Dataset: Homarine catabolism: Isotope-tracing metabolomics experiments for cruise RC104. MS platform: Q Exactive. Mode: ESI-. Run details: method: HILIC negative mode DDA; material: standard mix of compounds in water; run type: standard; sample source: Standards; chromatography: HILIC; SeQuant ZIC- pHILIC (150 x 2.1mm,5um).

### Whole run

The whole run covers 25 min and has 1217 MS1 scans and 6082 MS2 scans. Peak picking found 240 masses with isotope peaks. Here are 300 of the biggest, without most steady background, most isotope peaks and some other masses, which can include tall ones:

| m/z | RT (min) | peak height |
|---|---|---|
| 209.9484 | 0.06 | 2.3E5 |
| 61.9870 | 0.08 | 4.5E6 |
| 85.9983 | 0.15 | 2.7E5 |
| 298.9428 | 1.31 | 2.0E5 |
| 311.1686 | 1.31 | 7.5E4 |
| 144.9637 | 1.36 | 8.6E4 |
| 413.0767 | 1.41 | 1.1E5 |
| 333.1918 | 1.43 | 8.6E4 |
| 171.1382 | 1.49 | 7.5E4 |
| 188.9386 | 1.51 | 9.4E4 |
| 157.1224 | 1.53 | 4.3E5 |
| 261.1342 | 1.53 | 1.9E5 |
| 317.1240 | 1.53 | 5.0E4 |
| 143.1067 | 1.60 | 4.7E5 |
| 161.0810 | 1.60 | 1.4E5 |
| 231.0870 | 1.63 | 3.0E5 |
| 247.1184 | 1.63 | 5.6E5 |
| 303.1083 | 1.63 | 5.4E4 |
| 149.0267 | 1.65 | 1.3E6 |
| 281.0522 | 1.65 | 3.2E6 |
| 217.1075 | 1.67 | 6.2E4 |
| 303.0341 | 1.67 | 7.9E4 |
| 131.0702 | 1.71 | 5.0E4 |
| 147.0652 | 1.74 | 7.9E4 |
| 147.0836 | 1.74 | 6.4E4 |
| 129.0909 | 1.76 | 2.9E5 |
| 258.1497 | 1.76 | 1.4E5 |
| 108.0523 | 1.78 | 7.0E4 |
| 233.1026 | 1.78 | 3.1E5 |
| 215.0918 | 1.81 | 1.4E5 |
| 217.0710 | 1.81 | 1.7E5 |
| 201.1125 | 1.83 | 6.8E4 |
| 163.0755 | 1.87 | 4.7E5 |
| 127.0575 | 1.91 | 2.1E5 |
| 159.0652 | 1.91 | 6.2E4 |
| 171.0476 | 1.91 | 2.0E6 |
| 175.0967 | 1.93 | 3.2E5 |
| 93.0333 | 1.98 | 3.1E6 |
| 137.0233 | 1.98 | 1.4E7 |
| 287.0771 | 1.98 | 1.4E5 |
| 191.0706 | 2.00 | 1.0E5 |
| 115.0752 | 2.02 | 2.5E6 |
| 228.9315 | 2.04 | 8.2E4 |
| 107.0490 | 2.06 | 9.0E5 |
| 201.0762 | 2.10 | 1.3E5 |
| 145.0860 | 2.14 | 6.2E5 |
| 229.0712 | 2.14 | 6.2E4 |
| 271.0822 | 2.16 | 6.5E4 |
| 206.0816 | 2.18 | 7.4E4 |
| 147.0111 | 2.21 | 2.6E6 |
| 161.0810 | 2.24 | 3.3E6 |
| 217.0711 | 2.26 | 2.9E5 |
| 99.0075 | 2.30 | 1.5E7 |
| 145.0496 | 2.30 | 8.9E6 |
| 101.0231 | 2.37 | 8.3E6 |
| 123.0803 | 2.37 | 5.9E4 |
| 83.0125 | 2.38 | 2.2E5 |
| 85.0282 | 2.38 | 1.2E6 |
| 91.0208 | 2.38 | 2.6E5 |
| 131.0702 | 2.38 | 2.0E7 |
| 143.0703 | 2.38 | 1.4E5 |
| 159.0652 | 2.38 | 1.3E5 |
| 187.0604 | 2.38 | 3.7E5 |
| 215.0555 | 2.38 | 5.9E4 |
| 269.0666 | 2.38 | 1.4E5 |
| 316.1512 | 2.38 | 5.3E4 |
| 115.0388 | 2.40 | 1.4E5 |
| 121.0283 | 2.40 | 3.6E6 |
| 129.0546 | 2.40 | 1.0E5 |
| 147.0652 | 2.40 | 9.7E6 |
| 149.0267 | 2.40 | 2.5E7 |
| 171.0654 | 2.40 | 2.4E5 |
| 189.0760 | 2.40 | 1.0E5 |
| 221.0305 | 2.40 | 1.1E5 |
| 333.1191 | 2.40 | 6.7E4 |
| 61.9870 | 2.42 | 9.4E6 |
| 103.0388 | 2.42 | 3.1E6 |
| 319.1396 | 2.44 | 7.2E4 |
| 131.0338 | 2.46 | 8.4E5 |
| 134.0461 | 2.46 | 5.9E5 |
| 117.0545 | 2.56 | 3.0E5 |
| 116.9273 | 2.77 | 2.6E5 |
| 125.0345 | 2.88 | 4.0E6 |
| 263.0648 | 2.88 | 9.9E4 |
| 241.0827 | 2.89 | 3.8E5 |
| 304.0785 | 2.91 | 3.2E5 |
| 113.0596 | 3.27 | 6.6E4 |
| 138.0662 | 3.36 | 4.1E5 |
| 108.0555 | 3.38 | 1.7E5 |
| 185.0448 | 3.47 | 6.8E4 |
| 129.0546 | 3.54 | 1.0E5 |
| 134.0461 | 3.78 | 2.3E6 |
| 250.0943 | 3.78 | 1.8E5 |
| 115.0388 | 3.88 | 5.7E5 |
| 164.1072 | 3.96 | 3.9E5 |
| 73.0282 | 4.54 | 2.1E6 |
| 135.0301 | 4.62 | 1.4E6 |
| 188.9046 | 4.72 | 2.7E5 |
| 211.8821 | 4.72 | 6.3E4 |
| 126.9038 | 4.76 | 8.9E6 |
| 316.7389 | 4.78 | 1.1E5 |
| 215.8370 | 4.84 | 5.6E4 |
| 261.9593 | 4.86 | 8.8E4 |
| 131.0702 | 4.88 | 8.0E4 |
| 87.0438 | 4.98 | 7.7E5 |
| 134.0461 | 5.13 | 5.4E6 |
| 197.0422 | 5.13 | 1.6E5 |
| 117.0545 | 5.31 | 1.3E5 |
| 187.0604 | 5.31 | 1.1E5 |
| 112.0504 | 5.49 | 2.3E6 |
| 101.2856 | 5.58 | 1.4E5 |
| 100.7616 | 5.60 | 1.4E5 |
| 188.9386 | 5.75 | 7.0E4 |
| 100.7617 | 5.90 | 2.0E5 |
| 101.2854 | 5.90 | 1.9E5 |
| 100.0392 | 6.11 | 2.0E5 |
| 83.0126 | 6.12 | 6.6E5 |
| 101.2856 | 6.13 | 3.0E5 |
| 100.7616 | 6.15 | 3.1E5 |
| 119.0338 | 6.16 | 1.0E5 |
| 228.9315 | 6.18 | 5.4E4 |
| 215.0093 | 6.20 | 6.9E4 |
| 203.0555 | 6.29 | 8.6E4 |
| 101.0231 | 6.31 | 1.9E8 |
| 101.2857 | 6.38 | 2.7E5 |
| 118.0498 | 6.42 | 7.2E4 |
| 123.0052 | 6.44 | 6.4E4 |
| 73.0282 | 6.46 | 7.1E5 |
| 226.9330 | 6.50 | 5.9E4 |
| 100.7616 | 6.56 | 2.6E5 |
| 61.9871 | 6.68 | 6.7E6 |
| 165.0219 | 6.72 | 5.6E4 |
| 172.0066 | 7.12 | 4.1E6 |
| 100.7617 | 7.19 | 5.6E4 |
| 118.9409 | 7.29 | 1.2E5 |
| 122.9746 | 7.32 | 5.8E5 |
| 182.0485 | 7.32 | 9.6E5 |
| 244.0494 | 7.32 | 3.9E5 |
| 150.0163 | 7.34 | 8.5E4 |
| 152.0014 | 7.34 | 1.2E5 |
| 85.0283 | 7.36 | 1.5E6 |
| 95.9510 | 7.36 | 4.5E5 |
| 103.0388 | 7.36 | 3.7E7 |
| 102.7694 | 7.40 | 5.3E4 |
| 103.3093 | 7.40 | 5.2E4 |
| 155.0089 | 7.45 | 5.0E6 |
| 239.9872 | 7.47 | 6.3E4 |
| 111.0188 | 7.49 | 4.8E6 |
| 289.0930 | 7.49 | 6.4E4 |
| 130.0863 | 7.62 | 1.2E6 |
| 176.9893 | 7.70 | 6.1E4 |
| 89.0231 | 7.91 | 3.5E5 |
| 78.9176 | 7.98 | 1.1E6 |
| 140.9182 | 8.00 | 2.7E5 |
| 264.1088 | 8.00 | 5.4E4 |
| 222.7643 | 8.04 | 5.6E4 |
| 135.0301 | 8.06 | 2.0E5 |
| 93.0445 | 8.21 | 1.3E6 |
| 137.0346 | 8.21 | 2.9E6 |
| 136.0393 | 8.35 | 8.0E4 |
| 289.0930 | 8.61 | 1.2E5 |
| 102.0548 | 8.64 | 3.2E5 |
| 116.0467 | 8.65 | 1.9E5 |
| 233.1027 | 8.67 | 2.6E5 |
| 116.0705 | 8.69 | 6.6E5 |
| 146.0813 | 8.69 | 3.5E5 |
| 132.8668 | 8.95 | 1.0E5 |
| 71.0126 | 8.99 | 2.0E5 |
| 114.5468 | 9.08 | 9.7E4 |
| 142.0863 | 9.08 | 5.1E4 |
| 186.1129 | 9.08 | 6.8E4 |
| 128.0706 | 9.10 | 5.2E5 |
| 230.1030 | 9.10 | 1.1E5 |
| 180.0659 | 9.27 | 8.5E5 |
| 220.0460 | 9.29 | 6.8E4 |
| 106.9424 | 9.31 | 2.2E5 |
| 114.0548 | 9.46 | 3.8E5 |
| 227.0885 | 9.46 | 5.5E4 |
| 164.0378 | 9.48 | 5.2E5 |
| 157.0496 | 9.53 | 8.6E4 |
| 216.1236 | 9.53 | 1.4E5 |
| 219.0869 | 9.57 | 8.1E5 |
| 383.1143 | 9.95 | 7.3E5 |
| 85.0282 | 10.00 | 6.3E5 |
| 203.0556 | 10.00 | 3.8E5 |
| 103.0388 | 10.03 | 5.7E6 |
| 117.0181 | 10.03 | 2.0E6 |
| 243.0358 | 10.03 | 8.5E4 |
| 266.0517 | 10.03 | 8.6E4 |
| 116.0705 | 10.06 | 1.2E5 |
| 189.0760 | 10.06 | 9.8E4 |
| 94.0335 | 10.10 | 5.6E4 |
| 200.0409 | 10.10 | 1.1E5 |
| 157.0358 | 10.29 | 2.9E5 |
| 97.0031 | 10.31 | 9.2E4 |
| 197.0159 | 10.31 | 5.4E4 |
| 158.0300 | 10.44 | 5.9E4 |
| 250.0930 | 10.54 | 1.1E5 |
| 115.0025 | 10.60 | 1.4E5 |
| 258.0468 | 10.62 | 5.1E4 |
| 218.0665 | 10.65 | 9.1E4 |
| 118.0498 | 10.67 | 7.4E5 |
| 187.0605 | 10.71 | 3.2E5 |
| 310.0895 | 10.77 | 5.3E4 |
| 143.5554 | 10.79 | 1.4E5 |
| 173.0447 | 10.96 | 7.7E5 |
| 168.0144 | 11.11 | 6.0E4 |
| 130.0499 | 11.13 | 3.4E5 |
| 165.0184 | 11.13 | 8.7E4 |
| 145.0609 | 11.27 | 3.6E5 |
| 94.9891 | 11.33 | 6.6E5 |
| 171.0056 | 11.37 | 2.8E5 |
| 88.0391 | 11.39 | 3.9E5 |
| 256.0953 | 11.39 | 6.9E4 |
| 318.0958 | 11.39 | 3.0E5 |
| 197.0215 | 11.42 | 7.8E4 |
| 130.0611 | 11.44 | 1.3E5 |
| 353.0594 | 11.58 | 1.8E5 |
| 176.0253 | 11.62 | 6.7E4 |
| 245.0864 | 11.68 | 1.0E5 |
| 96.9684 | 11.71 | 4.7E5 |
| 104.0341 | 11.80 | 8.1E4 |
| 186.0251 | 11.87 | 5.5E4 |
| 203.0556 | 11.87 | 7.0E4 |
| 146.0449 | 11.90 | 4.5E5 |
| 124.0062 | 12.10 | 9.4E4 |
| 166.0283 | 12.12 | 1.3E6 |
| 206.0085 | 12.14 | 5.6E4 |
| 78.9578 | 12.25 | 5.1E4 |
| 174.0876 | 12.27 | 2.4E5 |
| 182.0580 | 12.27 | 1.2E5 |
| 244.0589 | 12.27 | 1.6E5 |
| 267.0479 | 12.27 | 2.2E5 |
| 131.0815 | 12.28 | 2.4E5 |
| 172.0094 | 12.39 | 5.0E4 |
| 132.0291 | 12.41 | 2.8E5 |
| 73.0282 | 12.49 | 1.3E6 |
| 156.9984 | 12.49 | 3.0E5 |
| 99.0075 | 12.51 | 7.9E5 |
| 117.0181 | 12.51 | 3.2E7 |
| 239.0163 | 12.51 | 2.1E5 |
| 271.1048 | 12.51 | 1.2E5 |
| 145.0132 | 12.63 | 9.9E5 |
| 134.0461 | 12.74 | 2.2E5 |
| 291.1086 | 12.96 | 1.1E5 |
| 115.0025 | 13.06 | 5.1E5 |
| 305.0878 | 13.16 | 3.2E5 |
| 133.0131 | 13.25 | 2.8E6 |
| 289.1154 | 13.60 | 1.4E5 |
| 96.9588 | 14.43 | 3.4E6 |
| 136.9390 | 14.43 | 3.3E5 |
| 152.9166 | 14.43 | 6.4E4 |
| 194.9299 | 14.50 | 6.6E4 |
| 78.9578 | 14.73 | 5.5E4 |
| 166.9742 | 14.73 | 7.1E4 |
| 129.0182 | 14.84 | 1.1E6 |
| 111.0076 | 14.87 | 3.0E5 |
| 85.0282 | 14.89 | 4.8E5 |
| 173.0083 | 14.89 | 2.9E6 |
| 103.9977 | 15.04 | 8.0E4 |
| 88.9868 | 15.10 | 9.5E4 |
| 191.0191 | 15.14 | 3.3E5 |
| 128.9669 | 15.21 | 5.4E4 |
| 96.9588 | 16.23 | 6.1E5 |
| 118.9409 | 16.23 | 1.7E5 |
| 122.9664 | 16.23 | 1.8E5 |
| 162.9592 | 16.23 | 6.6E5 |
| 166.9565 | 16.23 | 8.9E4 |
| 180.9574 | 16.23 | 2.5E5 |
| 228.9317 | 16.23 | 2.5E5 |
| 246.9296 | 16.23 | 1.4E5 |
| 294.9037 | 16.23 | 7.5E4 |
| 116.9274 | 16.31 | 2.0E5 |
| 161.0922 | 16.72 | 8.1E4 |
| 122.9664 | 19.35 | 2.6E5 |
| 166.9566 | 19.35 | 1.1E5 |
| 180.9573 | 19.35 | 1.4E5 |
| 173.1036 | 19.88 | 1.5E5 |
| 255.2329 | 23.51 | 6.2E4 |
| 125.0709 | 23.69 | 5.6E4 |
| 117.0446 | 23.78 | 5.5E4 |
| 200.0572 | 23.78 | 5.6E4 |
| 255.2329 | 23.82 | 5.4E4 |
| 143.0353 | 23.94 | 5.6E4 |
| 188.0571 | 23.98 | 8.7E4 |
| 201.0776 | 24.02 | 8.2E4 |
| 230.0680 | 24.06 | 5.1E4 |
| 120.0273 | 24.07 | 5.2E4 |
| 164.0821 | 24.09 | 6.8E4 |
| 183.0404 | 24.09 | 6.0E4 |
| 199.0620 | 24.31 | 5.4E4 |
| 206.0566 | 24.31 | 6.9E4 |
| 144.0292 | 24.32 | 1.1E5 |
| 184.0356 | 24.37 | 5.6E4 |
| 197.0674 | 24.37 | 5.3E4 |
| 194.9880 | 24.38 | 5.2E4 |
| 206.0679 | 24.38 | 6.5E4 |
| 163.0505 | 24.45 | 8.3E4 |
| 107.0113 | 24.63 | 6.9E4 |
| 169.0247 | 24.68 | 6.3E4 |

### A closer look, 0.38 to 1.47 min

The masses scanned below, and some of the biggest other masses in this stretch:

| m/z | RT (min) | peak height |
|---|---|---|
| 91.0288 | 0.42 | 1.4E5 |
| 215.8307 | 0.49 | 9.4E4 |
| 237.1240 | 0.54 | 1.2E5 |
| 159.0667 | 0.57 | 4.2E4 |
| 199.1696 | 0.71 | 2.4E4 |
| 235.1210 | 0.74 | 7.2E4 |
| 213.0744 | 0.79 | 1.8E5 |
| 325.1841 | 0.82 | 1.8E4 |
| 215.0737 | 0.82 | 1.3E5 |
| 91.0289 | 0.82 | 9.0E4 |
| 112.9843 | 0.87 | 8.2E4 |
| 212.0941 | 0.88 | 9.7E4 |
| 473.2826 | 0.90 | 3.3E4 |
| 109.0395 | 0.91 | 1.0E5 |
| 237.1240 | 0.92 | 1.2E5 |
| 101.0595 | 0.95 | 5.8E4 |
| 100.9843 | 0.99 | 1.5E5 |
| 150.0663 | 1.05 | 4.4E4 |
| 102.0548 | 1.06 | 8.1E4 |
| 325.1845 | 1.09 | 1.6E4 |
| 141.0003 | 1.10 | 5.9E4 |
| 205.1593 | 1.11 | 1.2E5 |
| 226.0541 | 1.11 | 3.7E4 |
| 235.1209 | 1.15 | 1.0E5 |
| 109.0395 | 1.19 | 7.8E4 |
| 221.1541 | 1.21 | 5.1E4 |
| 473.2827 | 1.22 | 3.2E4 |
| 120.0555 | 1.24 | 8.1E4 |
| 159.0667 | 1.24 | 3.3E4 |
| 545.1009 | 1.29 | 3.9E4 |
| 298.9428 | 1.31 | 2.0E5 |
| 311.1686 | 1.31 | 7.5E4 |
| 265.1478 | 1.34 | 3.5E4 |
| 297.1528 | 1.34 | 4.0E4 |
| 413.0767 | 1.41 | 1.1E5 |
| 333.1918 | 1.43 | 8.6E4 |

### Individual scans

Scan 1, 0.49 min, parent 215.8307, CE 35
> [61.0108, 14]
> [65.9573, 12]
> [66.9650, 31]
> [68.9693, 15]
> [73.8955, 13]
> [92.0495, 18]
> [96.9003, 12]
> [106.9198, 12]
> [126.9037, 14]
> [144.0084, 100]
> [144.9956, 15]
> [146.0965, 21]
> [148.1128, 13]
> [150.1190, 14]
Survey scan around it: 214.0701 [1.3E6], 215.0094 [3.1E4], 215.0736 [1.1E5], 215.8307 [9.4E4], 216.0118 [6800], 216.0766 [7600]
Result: Not annotated.

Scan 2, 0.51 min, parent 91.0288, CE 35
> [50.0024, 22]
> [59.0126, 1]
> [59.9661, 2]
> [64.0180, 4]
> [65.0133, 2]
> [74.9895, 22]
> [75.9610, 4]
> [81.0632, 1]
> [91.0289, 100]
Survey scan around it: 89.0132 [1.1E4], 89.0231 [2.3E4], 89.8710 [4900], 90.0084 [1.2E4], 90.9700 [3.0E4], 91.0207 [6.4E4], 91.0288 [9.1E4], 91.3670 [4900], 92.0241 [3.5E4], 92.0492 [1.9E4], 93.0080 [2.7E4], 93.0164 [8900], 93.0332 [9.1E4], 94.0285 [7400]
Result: No confident match or formula. The spectrum may be mixed.

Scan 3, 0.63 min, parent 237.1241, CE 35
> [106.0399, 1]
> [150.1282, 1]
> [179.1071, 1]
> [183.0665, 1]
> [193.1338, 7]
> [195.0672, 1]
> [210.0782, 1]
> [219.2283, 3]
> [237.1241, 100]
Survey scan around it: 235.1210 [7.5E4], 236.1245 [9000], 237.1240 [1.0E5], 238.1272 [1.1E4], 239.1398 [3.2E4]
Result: Ion formula C12H17N2O3-; adduct and structure open. (p = 0.99).
Peaks:
150.1282 C10H16N- (loss of C2HNO3)
179.1071 C11H15O2- (loss of CH2N2O)
193.1338 C11H17N2O- (loss of CO2)
237.1241 precursor

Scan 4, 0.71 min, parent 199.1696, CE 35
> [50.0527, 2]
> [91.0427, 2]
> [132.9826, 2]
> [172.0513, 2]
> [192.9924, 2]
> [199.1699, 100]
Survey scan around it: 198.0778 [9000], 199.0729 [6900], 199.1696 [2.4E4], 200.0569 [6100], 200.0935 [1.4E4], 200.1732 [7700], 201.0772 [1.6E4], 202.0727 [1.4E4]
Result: Best ion formula, uncertain: C12H23O2-.

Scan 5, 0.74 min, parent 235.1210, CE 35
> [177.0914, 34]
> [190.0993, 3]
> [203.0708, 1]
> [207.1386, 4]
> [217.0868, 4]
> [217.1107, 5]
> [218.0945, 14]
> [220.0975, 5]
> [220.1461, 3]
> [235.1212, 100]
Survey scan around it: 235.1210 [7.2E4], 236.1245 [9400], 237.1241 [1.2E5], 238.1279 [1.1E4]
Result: Formula candidates: C10H20ClN2O2- 0.26.

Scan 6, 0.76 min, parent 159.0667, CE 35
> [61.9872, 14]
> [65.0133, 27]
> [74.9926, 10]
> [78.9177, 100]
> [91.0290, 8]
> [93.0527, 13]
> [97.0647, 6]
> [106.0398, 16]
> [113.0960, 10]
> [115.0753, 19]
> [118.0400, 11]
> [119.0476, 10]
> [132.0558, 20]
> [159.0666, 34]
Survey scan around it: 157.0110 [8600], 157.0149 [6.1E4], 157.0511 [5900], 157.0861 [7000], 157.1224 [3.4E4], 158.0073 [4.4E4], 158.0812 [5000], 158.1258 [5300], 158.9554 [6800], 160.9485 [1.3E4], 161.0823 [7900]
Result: Best ion formula, uncertain: C8H7N4-. This scan alone may not settle the call.

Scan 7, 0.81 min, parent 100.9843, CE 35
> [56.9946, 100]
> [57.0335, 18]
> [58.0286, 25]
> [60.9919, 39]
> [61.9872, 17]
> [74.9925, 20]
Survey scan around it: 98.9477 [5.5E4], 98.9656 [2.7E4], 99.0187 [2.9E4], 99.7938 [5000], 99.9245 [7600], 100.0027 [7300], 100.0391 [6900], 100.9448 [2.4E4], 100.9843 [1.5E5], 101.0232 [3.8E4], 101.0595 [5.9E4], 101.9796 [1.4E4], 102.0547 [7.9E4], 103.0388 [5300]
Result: Neutral losses: CO2 to 56.9946.

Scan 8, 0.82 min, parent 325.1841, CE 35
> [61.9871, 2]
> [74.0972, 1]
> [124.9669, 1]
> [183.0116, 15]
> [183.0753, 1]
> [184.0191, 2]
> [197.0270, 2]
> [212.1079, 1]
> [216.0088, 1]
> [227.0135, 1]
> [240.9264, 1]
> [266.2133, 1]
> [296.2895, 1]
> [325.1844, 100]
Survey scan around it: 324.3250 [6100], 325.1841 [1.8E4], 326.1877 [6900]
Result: Ion formula C18H29O3S-; adduct and structure open. (p = 0.98). Likely class: Benzene and substituted derivatives.
Peaks:
183.0116 C8H7O3S-
197.0270 C9H9O3S-
325.1844 precursor

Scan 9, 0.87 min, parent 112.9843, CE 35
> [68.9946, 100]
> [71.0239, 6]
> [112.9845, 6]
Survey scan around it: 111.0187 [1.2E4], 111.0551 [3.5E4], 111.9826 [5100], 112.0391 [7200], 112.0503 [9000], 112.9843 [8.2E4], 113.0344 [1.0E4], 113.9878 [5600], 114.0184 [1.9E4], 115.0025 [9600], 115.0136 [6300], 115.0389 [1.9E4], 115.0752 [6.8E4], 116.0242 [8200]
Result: Neutral losses: CO2 to 68.9946.

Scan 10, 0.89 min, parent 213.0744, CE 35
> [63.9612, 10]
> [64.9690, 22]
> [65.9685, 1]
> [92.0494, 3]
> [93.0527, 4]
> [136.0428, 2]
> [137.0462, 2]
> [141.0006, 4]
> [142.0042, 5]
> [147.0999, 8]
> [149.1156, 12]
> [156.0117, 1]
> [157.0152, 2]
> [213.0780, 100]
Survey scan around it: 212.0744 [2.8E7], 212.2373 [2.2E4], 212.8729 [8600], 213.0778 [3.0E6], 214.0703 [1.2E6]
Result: No confident match or formula. The spectrum may be mixed.

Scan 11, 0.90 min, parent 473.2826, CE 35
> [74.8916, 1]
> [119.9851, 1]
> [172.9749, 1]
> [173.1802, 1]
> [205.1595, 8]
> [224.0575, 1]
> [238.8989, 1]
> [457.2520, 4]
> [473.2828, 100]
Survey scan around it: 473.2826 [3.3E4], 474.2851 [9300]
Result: Best ion formula, uncertain: C28H42O4P-. This scan alone may not settle the call. (p = 0.76).
Peaks:
205.1595 C14H21O-
473.2828 precursor
Candidates for C28H43O4P [M-H]-, with the chance of each:
bis(3,5-ditert-butyl-4-hydroxyphenyl)phosphinic acid, CC(C)(C)c1cc(P(=O)(O)c2cc(C(C)(C)C)c(O)c(C(C)(C)C)c2)cc(C(C)(C)C)c1O (0.23)
bis(2,4-ditert-butylphenyl) hydrogen phosphate, CC(C)(C)c1ccc(OP(=O)(O)Oc2ccc(C(C)(C)C)cc2C(C)(C)C)c(C(C)(C)C)c1 (0.10)
CC(C)(C)CC(C)(C)c1ccc(OP(=O)(O)Oc2ccc(C(C)(C)CC(C)(C)C)cc2)cc1 (0.04)
something else (0.63)

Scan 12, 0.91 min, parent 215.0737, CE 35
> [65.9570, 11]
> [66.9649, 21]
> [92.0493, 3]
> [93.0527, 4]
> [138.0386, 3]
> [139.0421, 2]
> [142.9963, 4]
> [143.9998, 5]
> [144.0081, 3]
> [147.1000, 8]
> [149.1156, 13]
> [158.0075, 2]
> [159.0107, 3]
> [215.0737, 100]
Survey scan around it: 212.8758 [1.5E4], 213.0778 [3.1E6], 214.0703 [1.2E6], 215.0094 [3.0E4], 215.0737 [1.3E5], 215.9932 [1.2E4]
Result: Neutral losses: C4H8 to 159.0107.

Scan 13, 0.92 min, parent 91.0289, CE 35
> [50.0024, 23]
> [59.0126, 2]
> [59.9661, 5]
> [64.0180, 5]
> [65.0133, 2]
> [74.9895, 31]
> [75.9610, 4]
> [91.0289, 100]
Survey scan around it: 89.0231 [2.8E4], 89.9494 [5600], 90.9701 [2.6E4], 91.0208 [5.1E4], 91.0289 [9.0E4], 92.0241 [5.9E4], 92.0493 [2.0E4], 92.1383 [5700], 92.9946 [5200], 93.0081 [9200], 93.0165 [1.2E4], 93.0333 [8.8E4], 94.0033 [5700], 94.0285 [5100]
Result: Neutral losses: HCN to 64.0180.

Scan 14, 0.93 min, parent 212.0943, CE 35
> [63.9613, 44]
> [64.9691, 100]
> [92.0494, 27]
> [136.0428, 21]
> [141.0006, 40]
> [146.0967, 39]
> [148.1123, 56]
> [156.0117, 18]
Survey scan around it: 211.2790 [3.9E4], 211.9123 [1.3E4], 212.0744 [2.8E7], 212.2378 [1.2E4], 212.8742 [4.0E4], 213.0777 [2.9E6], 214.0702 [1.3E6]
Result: Small ions: 148.1123 C10H14N-, 146.0967 C10H12N-. The spectrum may be mixed.

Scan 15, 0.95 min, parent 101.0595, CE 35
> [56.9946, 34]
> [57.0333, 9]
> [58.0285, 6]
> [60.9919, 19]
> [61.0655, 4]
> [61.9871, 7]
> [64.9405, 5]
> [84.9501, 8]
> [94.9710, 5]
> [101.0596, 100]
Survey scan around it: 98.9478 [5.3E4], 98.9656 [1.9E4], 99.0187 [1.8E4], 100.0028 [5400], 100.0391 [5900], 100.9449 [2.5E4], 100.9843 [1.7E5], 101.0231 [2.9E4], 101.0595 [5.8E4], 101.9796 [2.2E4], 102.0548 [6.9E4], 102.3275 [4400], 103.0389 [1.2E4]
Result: Small ions: 61.0655 C3H9O-, 58.0285 C2H4NO-, 57.0333 C3H5O-. The spectrum may be mixed.

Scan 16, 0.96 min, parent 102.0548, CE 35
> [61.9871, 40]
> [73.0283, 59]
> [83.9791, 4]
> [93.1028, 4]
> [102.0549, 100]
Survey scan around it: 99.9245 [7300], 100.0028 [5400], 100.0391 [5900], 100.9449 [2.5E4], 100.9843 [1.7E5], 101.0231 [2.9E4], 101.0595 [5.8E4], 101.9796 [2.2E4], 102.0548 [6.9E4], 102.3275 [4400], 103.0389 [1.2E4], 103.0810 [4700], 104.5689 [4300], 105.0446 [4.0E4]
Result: Ion formula C4H8NO2-; adduct and structure open. (p = 0.92).
Peaks:
73.0283 C3H5O2- (loss of CH3N)
102.0549 precursor

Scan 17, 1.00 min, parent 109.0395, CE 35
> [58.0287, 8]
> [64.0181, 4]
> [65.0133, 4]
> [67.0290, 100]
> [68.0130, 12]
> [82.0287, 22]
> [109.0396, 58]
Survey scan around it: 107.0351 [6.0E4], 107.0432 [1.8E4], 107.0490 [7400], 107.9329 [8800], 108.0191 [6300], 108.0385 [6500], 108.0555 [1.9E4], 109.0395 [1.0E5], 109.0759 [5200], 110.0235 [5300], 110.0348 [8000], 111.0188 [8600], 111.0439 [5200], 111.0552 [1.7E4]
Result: Neutral losses: HCN to 82.0287, C2H2O to 67.0290. Small ions: 68.0130 C3H2NO-, 67.0290 C3H3N2-.

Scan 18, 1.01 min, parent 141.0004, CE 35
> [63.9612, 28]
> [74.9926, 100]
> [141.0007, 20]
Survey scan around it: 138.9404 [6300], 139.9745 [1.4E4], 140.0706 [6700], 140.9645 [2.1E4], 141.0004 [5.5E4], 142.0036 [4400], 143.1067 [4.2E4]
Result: Best ion formula, uncertain: C6H5O2S-. This scan alone may not settle the call. Some main peaks are unassigned, so the spectrum may be mixed.

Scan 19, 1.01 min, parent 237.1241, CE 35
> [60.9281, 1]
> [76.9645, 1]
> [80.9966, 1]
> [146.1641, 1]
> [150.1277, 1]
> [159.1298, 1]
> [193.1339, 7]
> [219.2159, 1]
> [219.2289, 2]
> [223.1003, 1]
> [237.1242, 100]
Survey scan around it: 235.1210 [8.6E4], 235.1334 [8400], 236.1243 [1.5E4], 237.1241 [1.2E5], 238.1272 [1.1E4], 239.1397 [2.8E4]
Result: Ion formula C12H17N2O3-; adduct and structure open. This scan alone may not settle the call. (p = 0.97).
Peaks:
80.9966 C4HO2-
150.1277 C10H16N- (loss of C2HNO3)
193.1339 C11H17N2O- (loss of CO2)
237.1242 precursor

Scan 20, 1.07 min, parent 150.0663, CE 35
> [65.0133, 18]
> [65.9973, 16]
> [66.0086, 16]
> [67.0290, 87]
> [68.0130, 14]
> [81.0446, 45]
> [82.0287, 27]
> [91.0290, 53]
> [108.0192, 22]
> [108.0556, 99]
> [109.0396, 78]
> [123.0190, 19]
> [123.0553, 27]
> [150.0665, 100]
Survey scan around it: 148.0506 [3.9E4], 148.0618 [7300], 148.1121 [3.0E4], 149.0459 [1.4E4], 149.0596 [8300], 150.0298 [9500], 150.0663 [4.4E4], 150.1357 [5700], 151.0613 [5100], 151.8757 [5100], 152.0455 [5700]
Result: Formula candidates: C7H8N3O- 0.82. If right, neutral C7H9N3O, [M-H]-. Under C7H8N3O-: fragment formulas: 123.0553 C6H7N2O-, 109.0396 C5H5N2O-, 108.0556 C5H6N3-, 108.0192 C4H2N3O-, 91.0290 C5H3N2-, 82.0287 C4H4NO-, 81.0446 C4H5N2-, 68.0130 C3H2NO-, 67.0290 C3H3N2-, 65.9973 C3NO-, 65.0133 C3HN2-. Neutral losses: HCN to 123.0553, C2H2O to 108.0556, C3H6 to 108.0192.

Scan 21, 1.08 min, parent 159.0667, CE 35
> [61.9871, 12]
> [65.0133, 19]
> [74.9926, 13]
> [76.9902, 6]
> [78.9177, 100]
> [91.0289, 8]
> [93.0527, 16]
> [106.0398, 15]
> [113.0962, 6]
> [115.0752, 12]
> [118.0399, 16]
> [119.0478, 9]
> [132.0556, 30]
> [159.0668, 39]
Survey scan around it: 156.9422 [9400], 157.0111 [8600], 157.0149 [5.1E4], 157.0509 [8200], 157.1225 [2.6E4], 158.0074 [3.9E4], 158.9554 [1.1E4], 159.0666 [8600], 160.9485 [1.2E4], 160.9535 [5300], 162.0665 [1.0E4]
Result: Best ion formula, uncertain: C8H7N4-. This scan alone may not settle the call. The spectrum may be mixed.

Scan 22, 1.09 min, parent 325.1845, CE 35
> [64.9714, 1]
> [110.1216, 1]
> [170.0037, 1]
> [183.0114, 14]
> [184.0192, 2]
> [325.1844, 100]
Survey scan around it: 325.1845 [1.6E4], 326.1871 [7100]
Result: C18H29O3S-; most likely C18H30O3S as [M-H]-. No structure assigned. (p = 0.98). Likely class: Benzene and substituted derivatives.
Peaks:
183.0114 C8H7O3S-
325.1844 precursor

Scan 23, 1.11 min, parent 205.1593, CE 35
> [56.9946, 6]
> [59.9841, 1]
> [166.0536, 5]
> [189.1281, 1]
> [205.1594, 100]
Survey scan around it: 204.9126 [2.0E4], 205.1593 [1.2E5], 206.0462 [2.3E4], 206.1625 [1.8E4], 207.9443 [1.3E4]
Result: Best ion formula, uncertain: C14H21O-. Possibly formed in the source.

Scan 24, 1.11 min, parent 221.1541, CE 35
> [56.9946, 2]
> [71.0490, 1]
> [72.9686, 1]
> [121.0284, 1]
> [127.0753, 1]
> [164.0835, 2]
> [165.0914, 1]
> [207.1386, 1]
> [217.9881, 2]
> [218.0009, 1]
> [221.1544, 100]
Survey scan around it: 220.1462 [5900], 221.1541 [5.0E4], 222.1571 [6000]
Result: Best ion formula, uncertain: C14H21O2-. (p = 0.71).
Peaks:
71.0490 C4H7O-
121.0284 C7H5O2-
127.0753 C7H11O2- (loss of C7H10)
165.0914 C10H13O2- (loss of C4H8)
207.1386 C13H19O2- (loss of CH2)
221.1544 precursor
Candidates for C14H22O2 [M-H]-, with the chance of each:
2,6-dibutylbenzene-1,4-diol, CCCCc1cc(O)cc(CCCC)c1O (0.09)
2,3-ditert-butylbenzene-1,4-diol, CC(C)(C)c1c(O)ccc(O)c1C(C)(C)C (0.04)
something else (0.87)

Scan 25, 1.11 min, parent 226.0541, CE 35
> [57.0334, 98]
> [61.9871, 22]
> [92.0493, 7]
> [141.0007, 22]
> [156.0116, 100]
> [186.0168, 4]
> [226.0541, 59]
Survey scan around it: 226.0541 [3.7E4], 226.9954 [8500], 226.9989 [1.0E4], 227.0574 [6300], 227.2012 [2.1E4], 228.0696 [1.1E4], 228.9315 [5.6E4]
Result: Ion formula C10H12NO3S-; adduct and structure open. (p = 0.92). Likely class: Benzene and substituted derivatives.
Peaks:
57.0334 C3H5O-
92.0493 C6H6N-
141.0007 C6H5O2S- (loss of C4H7NO)
156.0116 C6H6NO2S- (loss of C4H6O)
226.0541 precursor

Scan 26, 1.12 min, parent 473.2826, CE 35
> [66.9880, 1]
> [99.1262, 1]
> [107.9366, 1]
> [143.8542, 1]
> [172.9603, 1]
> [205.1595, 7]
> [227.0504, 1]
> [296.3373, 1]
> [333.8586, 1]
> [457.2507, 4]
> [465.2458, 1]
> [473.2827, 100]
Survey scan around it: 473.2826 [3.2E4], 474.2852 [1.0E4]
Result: Best ion formula, uncertain: C28H42O4P-. This scan alone may not settle the call. (p = 0.76).
Peaks:
205.1595 C14H21O-
457.2507 C27H38O4P- (loss of CH4)
473.2827 precursor
Candidates for C28H43O4P [M-H]-, with the chance of each:
bis(3,5-ditert-butyl-4-hydroxyphenyl)phosphinic acid, CC(C)(C)c1cc(P(=O)(O)c2cc(C(C)(C)C)c(O)c(C(C)(C)C)c2)cc(C(C)(C)C)c1O (0.23)
bis(2,4-ditert-butylphenyl) hydrogen phosphate, CC(C)(C)c1ccc(OP(=O)(O)Oc2ccc(C(C)(C)C)cc2C(C)(C)C)c(C(C)(C)C)c1 (0.10)
CC(C)(C)CC(C)(C)c1ccc(OP(=O)(O)Oc2ccc(C(C)(C)CC(C)(C)C)cc2)cc1 (0.04)
something else (0.63)

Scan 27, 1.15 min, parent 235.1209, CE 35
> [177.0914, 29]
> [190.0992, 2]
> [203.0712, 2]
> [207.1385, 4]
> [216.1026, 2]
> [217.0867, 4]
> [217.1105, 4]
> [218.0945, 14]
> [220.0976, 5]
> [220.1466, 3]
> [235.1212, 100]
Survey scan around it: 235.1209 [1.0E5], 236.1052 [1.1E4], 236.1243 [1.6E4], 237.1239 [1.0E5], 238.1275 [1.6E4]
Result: Formula candidates: C10H20ClN2O2- 0.19.

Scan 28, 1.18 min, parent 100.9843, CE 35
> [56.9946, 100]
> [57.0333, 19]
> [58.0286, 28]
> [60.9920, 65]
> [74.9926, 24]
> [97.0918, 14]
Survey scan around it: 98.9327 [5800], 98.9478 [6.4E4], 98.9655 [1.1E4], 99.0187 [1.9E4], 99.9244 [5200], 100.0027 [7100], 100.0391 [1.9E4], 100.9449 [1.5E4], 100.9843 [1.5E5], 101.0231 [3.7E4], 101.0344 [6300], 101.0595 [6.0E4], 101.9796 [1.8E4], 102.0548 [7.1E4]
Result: Neutral losses: CO2 to 56.9946.

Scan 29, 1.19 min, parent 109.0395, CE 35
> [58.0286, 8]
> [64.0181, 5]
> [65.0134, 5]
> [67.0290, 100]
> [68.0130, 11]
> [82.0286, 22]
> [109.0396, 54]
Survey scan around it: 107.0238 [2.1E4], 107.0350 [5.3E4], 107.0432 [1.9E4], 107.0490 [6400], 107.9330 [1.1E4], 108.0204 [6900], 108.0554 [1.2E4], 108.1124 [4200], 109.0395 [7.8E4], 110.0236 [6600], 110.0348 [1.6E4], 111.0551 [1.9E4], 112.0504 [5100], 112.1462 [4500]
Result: Neutral losses: HCN to 82.0286, C2H2O to 67.0290. Small ions: 68.0130 C3H2NO-, 67.0290 C3H3N2-.

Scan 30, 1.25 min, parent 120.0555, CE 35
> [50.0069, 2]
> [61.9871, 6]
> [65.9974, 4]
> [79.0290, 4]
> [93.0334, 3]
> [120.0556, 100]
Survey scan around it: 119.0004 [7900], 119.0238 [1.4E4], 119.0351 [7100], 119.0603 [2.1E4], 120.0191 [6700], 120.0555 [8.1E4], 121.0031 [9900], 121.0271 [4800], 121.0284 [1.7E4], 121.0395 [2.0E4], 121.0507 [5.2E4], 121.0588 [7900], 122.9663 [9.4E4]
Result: Best ion formula, uncertain: C6H6N3-. This scan alone may not settle the call.

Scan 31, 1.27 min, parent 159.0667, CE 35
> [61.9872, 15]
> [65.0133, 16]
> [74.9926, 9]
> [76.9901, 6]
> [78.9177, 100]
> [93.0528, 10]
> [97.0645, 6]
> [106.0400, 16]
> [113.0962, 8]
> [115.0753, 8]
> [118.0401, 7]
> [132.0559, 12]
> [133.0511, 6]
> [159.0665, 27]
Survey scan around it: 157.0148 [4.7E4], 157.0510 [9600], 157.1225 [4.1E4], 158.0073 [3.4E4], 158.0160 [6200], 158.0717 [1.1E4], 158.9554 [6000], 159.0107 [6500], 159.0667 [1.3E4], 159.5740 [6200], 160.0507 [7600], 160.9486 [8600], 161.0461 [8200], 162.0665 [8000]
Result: Best ion formula, uncertain: C8H7N4-. This scan alone may not settle the call. Some main peaks are unassigned, so the spectrum may be mixed.

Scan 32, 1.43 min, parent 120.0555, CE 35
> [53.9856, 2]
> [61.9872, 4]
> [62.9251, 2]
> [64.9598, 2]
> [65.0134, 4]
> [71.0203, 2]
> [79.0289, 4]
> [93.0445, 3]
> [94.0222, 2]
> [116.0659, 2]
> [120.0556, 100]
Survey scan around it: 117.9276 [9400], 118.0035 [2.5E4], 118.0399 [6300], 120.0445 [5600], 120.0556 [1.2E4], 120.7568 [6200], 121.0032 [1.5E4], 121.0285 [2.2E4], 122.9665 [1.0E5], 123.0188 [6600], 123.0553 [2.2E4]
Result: Best ion formula, uncertain: C6H6N3-. This scan alone may not settle the call.

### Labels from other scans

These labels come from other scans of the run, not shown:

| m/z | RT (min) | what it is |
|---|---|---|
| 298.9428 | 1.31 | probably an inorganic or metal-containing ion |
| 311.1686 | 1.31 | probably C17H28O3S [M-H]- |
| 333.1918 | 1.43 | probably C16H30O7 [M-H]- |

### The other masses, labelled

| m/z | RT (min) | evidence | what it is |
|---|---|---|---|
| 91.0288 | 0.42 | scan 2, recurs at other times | unlabelled (perhaps background, or a peak's tail) |
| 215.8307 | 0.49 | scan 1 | unlabelled |
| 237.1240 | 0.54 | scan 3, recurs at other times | C12H17N2O3- (perhaps background, or a peak's tail) |
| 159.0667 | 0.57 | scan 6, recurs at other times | tentatively C8H7N4- (perhaps background, or a peak's tail) |
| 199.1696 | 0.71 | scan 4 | tentatively C12H23O2- |
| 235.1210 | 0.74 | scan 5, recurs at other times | unlabelled (perhaps background, or a peak's tail) |
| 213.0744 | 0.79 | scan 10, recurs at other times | unlabelled (perhaps background, or a peak's tail) |
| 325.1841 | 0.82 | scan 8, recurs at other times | C18H29O3S- (perhaps background, or a peak's tail) |
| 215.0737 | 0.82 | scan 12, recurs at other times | unlabelled (perhaps background, or a peak's tail) |
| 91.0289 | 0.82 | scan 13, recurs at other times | unlabelled (perhaps background, or a peak's tail) |
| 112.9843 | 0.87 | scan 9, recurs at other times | unlabelled (perhaps background, or a peak's tail) |
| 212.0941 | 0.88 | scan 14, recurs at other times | unlabelled (perhaps background, or a peak's tail) |
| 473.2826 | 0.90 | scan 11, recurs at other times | tentatively C28H42O4P- (perhaps background, or a peak's tail) |
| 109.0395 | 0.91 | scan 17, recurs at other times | unlabelled (perhaps background, or a peak's tail) |
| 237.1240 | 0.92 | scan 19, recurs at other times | probably C12H17N2O3- (perhaps background, or a peak's tail) |
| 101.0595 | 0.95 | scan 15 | unlabelled |
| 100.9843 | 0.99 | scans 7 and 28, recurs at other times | unlabelled (perhaps background, or a peak's tail) |
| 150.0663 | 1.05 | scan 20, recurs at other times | unlabelled (perhaps background, or a peak's tail) |
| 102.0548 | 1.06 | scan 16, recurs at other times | C4H8NO2- (perhaps background, or a peak's tail) |
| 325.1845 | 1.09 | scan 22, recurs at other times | probably C18H30O3S [M-H]- (perhaps background, or a peak's tail) |
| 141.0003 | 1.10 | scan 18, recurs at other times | tentatively C6H5O2S- (the spectrum may be mixed) (perhaps background, or a peak's tail) |
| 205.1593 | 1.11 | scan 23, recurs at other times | tentatively C14H21O- (perhaps background, or a peak's tail) |
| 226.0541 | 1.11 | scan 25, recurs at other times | C10H12NO3S- (perhaps background, or a peak's tail) |
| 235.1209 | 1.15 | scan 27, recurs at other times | unlabelled (perhaps background, or a peak's tail) |
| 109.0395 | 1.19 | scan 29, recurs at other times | unlabelled (perhaps background, or a peak's tail) |
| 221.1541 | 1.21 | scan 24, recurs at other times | tentatively C14H21O2- (perhaps background, or a peak's tail) |
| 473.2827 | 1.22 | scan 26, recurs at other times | tentatively C28H42O4P- (perhaps background, or a peak's tail) |
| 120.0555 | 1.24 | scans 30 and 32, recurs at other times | tentatively C6H6N3- (perhaps background, or a peak's tail) |
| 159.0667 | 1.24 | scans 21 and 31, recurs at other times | tentatively C8H7N4- (the spectrum may be mixed) (perhaps background, or a peak's tail) |
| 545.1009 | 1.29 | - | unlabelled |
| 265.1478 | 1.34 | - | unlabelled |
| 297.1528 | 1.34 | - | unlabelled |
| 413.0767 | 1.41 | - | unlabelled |